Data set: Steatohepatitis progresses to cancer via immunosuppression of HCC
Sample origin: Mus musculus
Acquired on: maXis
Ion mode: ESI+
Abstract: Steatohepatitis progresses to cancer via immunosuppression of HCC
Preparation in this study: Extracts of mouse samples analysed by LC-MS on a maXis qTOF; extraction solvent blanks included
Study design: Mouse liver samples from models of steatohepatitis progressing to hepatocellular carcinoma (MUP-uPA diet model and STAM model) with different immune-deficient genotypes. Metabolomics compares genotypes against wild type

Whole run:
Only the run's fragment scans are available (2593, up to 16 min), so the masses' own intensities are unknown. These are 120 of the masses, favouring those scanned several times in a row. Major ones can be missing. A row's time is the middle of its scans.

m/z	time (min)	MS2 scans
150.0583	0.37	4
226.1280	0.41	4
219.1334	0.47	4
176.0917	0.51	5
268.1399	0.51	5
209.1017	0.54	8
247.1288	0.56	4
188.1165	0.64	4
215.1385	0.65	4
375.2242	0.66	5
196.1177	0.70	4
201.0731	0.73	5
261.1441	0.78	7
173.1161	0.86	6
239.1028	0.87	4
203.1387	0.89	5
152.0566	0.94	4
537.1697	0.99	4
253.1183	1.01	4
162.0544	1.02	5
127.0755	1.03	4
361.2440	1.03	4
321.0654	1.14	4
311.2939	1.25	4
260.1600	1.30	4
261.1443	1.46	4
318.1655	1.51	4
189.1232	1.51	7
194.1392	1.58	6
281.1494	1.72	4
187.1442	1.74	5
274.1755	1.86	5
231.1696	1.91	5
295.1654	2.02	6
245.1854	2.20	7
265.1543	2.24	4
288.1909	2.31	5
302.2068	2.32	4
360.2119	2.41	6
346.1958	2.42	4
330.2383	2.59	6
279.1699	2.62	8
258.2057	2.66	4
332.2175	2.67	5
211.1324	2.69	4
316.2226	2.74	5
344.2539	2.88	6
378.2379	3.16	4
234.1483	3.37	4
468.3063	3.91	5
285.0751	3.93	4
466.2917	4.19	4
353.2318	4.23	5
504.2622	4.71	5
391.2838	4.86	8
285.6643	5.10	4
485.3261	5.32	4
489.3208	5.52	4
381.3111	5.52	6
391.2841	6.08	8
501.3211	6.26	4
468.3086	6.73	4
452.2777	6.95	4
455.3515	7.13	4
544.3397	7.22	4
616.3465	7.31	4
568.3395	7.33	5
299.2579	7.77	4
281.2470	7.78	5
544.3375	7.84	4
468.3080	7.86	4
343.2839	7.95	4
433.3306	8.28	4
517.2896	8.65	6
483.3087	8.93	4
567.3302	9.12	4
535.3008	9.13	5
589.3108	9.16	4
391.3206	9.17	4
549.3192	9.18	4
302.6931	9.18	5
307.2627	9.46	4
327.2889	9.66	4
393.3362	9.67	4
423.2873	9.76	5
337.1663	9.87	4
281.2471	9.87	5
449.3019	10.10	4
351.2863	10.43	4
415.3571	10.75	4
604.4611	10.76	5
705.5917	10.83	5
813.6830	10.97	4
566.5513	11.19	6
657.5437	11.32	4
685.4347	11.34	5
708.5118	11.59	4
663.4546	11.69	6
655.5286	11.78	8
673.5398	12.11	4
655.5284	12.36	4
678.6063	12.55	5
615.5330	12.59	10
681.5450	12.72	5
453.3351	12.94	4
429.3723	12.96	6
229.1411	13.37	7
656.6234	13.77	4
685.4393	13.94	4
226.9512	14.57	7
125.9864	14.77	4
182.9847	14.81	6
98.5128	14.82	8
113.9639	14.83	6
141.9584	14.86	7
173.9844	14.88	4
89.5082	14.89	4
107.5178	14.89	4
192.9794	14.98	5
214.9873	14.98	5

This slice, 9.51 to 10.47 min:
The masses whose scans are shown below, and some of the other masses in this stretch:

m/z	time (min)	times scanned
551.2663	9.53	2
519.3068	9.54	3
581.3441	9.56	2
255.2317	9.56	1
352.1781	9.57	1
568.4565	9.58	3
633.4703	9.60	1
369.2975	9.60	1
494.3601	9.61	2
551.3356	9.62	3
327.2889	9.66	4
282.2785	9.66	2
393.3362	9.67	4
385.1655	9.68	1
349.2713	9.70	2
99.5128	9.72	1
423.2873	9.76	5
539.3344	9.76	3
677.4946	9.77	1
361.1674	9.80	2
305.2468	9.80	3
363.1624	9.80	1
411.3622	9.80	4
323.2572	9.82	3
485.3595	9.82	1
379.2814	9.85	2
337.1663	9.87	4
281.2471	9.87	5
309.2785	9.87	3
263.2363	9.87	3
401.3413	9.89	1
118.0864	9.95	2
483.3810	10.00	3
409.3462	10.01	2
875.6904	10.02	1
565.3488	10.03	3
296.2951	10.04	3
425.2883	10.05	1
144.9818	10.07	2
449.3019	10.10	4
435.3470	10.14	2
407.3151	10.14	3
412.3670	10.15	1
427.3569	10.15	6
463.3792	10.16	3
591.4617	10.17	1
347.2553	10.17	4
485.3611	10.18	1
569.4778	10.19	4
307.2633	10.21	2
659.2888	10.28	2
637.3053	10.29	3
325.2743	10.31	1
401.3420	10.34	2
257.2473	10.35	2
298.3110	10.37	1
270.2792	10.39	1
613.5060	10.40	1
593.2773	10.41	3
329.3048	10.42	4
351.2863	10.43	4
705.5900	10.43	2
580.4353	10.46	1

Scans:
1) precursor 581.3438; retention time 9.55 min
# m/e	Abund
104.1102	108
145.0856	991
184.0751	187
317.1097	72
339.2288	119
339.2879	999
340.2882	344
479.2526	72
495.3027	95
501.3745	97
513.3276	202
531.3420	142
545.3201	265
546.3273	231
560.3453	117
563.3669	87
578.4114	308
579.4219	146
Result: Ion C28H54O10P+, likely [M+H]+ of C28H53O10P; structure open. Confidence 0.78. Class: Glycerophospholipids. This scan alone may not settle the call.
Peaks: m/z 145.0856 C7H13O3+; m/z 339.2288 C16H36O5P+; m/z 339.2879 C21H39O3+

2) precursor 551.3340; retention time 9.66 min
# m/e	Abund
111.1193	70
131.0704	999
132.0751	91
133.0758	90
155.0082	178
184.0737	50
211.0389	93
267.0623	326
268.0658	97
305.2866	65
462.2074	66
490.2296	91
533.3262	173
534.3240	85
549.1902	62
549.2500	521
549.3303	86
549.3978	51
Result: Tentative composition C27H52O9P+. This scan alone may not settle the call. Confidence 0.78.
Peaks: m/z 131.0704 C6H11O3+; m/z 211.0389 C13H7O3+; m/z 267.0623 C9H16O7P+

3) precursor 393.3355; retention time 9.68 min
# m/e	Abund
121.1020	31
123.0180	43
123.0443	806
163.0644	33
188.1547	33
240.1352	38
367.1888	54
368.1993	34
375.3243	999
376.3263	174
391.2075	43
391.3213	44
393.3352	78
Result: Ion C25H45O3+, likely [M+H]+ of C25H44O3; structure open. This scan alone may not settle the call. Confidence 0.74.
Peaks: m/z 123.0443 C7H7O2+; m/z 375.3243 C25H43O2+; m/z 393.3352 C25H45O3+ (precursor)

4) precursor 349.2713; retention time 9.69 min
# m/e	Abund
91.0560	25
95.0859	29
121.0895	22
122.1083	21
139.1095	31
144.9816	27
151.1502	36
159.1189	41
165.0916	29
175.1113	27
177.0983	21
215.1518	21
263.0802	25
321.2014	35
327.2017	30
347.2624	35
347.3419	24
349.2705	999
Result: Tentative composition C20H38NaO3+. This ion alone may not settle the call.

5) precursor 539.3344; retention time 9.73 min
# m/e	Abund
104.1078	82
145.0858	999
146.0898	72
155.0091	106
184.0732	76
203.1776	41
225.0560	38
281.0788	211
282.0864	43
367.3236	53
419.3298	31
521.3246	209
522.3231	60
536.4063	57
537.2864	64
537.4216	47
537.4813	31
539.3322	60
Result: Tentative composition C26H52O9P+.
Peaks: m/z 145.0858 C7H13O3+; m/z 281.0788 C10H18O7P+; m/z 521.3246 C26H50O8P+; m/z 539.3322 C26H52O9P+ (precursor)

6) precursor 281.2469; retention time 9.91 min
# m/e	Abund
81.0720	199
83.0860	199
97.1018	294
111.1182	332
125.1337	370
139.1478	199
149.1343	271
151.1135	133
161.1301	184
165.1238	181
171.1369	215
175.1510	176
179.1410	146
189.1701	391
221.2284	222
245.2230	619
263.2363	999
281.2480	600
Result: Ion formula C18H33O2+; adduct and structure open.

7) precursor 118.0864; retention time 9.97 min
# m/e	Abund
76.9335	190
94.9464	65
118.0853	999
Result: Tentative composition C5H12NO2+. This scan alone may not settle the call.

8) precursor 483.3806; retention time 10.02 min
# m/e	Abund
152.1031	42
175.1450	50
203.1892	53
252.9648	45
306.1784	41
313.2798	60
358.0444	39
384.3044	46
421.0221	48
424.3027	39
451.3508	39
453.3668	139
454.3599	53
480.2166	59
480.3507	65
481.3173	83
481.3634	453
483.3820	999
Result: Tentative composition C30H52NaO3+. This scan alone may not settle the call.

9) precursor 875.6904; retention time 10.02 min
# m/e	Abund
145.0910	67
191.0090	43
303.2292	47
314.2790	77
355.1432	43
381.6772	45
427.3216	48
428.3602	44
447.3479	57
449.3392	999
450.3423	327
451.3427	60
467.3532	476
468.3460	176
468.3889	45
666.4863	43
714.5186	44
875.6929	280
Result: Tentative composition C58H92NaO4+. This ion alone may not settle the call. Confidence 0.60.
Peaks: m/z 303.2292 C18H32NaO2+; m/z 427.3216 C28H43O3+; m/z 447.3479 C28H47O4+; m/z 467.3532 C31H47O3+; m/z 875.6929 C58H92NaO4+ (precursor)

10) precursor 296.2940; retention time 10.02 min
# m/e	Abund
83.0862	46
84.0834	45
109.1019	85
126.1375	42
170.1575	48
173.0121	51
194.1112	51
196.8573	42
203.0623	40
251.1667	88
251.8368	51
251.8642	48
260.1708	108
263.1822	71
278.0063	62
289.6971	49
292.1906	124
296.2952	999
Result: Tentative composition C19H38NO+. This scan alone may not settle the call.

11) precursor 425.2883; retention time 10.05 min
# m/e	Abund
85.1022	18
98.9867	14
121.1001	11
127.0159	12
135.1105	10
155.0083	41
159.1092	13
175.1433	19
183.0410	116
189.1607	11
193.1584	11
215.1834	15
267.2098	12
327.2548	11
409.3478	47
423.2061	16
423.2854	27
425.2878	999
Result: Tentative composition C22H42NaO6+. This ion alone may not settle the call.

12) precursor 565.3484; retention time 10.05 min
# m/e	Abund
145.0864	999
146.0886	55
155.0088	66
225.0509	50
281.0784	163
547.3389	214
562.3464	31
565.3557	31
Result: Ion C28H54O9P+, likely [M+H]+ of C28H53O9P; structure open. Confidence 0.96. Class: Glycerophospholipids.
Peaks: m/z 145.0864 C7H13O3+; m/z 281.0784 C10H18O7P+; m/z 547.3389 C28H52O8P+; m/z 565.3557 C28H54O9P+ (precursor)

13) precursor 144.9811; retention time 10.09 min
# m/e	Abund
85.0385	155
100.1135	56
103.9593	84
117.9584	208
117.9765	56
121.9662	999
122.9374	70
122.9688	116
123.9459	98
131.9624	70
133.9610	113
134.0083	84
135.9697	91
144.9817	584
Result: Reads as inorganic or metal-containing ion. Confidence 0.80.

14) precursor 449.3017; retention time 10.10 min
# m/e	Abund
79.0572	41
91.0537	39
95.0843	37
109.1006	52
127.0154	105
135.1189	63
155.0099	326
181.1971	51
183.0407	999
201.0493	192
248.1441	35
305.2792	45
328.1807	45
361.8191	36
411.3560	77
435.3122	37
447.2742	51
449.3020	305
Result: Tentative composition C23H46O6P+. This scan alone may not settle the call. Confidence 0.77.
Possible structures for C23H45O6P [M+H]+ (probability): CCCCCCCCC=CCCCCCCCC1OCC(COP(=O)(OC)OC)O1: 0.22; other: 0.78
Peaks: m/z 109.1006 C8H13+; m/z 127.0154 C2H8O4P+; m/z 155.0099 C3H8O5P+; m/z 183.0407 C5H12O5P+; m/z 449.3020 C23H46O6P+ (precursor)

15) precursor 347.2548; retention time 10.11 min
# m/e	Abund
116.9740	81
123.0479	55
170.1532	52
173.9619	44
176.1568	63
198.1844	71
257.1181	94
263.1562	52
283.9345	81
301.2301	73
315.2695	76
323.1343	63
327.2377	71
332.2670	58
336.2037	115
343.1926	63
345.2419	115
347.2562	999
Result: Tentative composition C20H36NaO3+. This scan alone may not settle the call.

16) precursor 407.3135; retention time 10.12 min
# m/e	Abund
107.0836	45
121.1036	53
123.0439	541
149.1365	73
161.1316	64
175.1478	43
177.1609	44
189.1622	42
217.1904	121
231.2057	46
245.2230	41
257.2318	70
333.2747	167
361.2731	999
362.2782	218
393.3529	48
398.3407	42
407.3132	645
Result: Tentative composition C25H43O4+. Confidence 0.71.
Peaks: m/z 123.0439 C7H7O2+; m/z 161.1316 C12H17+; m/z 175.1478 C13H19+; m/z 361.2731 C23H37O3+; m/z 407.3132 C25H43O4+ (precursor)

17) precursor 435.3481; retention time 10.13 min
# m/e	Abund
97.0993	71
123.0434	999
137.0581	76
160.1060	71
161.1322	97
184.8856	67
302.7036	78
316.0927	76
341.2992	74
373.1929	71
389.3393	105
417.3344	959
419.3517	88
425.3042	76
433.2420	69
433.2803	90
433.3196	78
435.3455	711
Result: Tentative composition C27H47O4+. Confidence 0.59.
Peaks: m/z 123.0434 C7H7O2+; m/z 161.1322 C12H17+; m/z 417.3344 C27H45O3+; m/z 435.3455 C27H47O4+ (precursor)

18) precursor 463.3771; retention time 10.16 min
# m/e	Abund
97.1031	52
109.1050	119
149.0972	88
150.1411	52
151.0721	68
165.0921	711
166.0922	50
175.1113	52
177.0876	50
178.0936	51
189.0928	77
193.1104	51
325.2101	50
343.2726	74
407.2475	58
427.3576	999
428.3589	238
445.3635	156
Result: Tentative composition C29H51O4+.

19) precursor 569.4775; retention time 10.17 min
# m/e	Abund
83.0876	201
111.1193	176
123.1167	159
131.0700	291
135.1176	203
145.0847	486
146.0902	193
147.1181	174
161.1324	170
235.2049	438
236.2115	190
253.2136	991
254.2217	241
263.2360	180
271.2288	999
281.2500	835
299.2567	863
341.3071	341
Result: Small ions: 161.1324 C12H17+, 123.1167 C9H15+.

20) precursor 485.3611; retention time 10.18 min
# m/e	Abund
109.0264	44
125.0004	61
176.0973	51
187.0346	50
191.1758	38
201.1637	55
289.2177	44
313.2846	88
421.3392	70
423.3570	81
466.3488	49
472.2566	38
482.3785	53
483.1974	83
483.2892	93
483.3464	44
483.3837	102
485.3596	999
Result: Tentative composition C29H50NaO4+. This ion alone may not settle the call.

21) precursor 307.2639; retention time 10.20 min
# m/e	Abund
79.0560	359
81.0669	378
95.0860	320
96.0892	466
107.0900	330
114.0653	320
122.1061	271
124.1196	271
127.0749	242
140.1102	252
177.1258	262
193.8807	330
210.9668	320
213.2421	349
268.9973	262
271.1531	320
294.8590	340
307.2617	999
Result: Ion formula C20H35O2+; adduct and structure open. This scan alone may not settle the call. Much of the strong signal is not assigned to this ion.

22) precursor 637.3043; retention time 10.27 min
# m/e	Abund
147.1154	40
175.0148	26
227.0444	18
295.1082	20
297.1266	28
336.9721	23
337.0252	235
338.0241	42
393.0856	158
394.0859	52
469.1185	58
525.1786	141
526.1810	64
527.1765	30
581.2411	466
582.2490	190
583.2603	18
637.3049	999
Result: Tentative composition C33H51O8P2+. Confidence 0.58.
Possible structures for C33H50O8P2 [M+H]+ (probability): CC(C)(C)c1ccc(OP2(=O)OCC3(CO2)COP(=O)(Oc2ccc(C(C)(C)C)cc2C(C)(C)C)OC3)c(C(C)(C)C)c1: 0.47; other: 0.53
Peaks: m/z 175.0148 C6H8O4P+; m/z 297.1266 C22H17O+; m/z 337.0252 C18H10O5P+; m/z 393.0856 C15H23O8P2+; m/z 469.1185 C21H27O8P2+; m/z 525.1786 C25H35O8P2+; m/z 581.2411 C29H43O8P2+; m/z 582.2490 C29H44O8P2+•; m/z 637.3049 C33H51O8P2+ (precursor)

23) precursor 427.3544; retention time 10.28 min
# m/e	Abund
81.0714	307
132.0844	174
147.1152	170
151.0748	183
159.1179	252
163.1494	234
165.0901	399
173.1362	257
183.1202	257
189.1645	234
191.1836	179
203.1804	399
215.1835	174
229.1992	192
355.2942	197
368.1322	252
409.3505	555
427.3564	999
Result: Ion formula C29H47O2+; adduct and structure open. This scan alone may not settle the call. Much of the strong signal is not assigned to this ion.

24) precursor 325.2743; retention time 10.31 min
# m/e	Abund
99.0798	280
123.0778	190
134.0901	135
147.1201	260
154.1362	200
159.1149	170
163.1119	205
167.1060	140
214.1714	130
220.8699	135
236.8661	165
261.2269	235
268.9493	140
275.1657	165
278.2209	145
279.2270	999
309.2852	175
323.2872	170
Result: Ion formula C20H37O3+; adduct and structure open. This scan alone may not settle the call. Much of the strong signal is not assigned to this ion.

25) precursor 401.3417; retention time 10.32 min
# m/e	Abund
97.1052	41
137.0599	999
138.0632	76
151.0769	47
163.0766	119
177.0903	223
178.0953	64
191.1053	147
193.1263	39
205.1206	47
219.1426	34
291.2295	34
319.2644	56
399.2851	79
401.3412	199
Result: Ion formula C27H45O2+; adduct and structure open. This scan alone may not settle the call. Confidence 0.94.
Possible structures for C27H44O2 [M+H]+ (probability): CC(=CCCC(C)CCCC1(C)CCc2cc(O)cc(C)c2O1)CCCC(C)C: 0.06; CC(C)=CCCC(C)CCCC(C)CCCC1(C)CCc2cc(O)cc(C)c2O1: 0.06; CC(=CCCC1(C)CCc2cc(O)cc(C)c2O1)CCCC(C)CCCC(C)C: 0.03; other: 0.85
Peaks: m/z 137.0599 C8H9O2+; m/z 177.0903 C11H13O2+; m/z 319.2644 C21H35O2+; m/z 401.3412 C27H45O2+ (precursor)

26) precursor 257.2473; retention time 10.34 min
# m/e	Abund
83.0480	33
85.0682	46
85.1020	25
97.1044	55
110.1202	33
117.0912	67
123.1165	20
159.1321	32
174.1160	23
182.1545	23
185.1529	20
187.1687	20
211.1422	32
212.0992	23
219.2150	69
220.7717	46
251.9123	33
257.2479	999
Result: Ion C16H33O2+, likely [M+H]+ of C16H32O2; structure open.

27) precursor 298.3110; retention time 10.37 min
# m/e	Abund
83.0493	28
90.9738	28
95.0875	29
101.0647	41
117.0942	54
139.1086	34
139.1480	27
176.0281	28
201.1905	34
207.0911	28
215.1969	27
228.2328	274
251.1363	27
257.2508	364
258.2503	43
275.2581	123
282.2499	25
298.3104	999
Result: Ion formula C19H40NO+; adduct and structure open. This scan alone may not settle the call.

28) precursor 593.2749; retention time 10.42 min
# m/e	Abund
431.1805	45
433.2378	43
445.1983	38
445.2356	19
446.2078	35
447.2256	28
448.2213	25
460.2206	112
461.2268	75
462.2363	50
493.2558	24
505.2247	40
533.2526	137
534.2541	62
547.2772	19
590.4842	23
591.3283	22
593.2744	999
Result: Tentative composition C35H37N4O5+. Confidence 0.77. Class: Tetrapyrroles and derivatives.
Peaks: m/z 445.1983 C26H27N3O4+•; m/z 446.2078 C26H28N3O4+; m/z 447.2256 C27H31N2O4+; m/z 448.2213 C26H30N3O4+; m/z 460.2206 C27H30N3O4+; m/z 462.2363 C27H32N3O4+; m/z 533.2526 C33H33N4O3+; m/z 593.2744 C35H37N4O5+ (precursor)

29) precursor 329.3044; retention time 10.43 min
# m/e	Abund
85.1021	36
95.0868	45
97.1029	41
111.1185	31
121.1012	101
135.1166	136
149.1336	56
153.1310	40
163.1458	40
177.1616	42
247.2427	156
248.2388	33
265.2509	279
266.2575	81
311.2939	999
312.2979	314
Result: Ion C20H41O3+, likely [M+H]+ of C20H40O3; structure open. This scan alone may not settle the call. Confidence 0.80.
Peaks: m/z 121.1012 C9H13+; m/z 135.1166 C10H15+; m/z 247.2427 C18H31+; m/z 311.2939 C20H39O2+

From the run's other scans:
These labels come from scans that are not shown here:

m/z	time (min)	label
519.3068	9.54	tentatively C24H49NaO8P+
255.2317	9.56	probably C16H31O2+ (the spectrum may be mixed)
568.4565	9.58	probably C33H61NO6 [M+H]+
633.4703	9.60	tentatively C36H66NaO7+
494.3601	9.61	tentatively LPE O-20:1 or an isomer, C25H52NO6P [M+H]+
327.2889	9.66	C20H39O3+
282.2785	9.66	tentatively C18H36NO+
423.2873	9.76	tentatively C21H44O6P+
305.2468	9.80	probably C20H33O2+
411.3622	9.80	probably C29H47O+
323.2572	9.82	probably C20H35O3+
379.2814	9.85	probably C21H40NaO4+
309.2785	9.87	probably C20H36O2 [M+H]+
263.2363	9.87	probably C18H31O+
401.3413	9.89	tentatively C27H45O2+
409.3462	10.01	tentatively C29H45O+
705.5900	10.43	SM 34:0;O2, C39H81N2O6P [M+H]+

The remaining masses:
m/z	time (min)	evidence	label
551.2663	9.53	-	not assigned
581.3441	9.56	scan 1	probably C28H53O10P [M+H]+
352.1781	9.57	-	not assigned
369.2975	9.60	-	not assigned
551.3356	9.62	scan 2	tentatively C27H52O9P+
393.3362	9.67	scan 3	probably C25H44O3 [M+H]+
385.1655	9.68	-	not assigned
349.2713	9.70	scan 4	tentatively C20H38NaO3+
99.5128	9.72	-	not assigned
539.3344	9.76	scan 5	tentatively C26H52O9P+
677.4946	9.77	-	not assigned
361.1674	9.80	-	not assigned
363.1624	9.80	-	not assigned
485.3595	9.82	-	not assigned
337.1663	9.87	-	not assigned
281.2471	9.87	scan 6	probably C18H33O2+
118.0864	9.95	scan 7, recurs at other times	tentatively C5H12NO2+ (perhaps background, or a peak's tail)
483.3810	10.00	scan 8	tentatively C30H52NaO3+
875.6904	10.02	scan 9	tentatively C58H92NaO4+
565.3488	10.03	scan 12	probably C28H53O9P [M+H]+
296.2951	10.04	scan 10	tentatively C19H38NO+
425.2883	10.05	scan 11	tentatively C22H42NaO6+
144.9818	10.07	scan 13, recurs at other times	probably an inorganic or metal-containing ion (perhaps background, or a peak's tail)
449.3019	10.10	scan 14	tentatively C23H46O6P+
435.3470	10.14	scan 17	tentatively C27H47O4+
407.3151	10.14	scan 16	tentatively C25H43O4+
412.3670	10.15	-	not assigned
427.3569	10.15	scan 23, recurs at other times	probably C29H47O2+ (the spectrum may be mixed) (perhaps background, or a peak's tail)
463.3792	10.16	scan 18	tentatively C29H51O4+
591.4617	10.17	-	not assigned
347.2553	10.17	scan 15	tentatively C20H36NaO3+
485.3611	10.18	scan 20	tentatively C29H50NaO4+
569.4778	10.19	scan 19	not assigned
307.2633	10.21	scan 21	probably C20H35O2+ (the spectrum may be mixed)
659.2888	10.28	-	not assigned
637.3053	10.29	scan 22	tentatively C33H51O8P2+
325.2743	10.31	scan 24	probably C20H37O3+ (the spectrum may be mixed)
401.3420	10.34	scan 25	probably C27H45O2+
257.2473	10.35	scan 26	probably C16H32O2 [M+H]+
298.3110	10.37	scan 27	probably C19H40NO+
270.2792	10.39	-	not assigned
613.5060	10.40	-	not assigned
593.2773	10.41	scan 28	tentatively C35H37N4O5+
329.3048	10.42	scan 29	probably C20H40O3 [M+H]+
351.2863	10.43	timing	probably [M+Na]+ of the molecule that gives 329.3048 (C20H40O3)
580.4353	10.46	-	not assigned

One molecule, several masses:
- At 10.42 min, 2 masses probably come from one molecule, C20H40O3: 329.3048 [M+H]+ and 351.2863 [M+Na]+.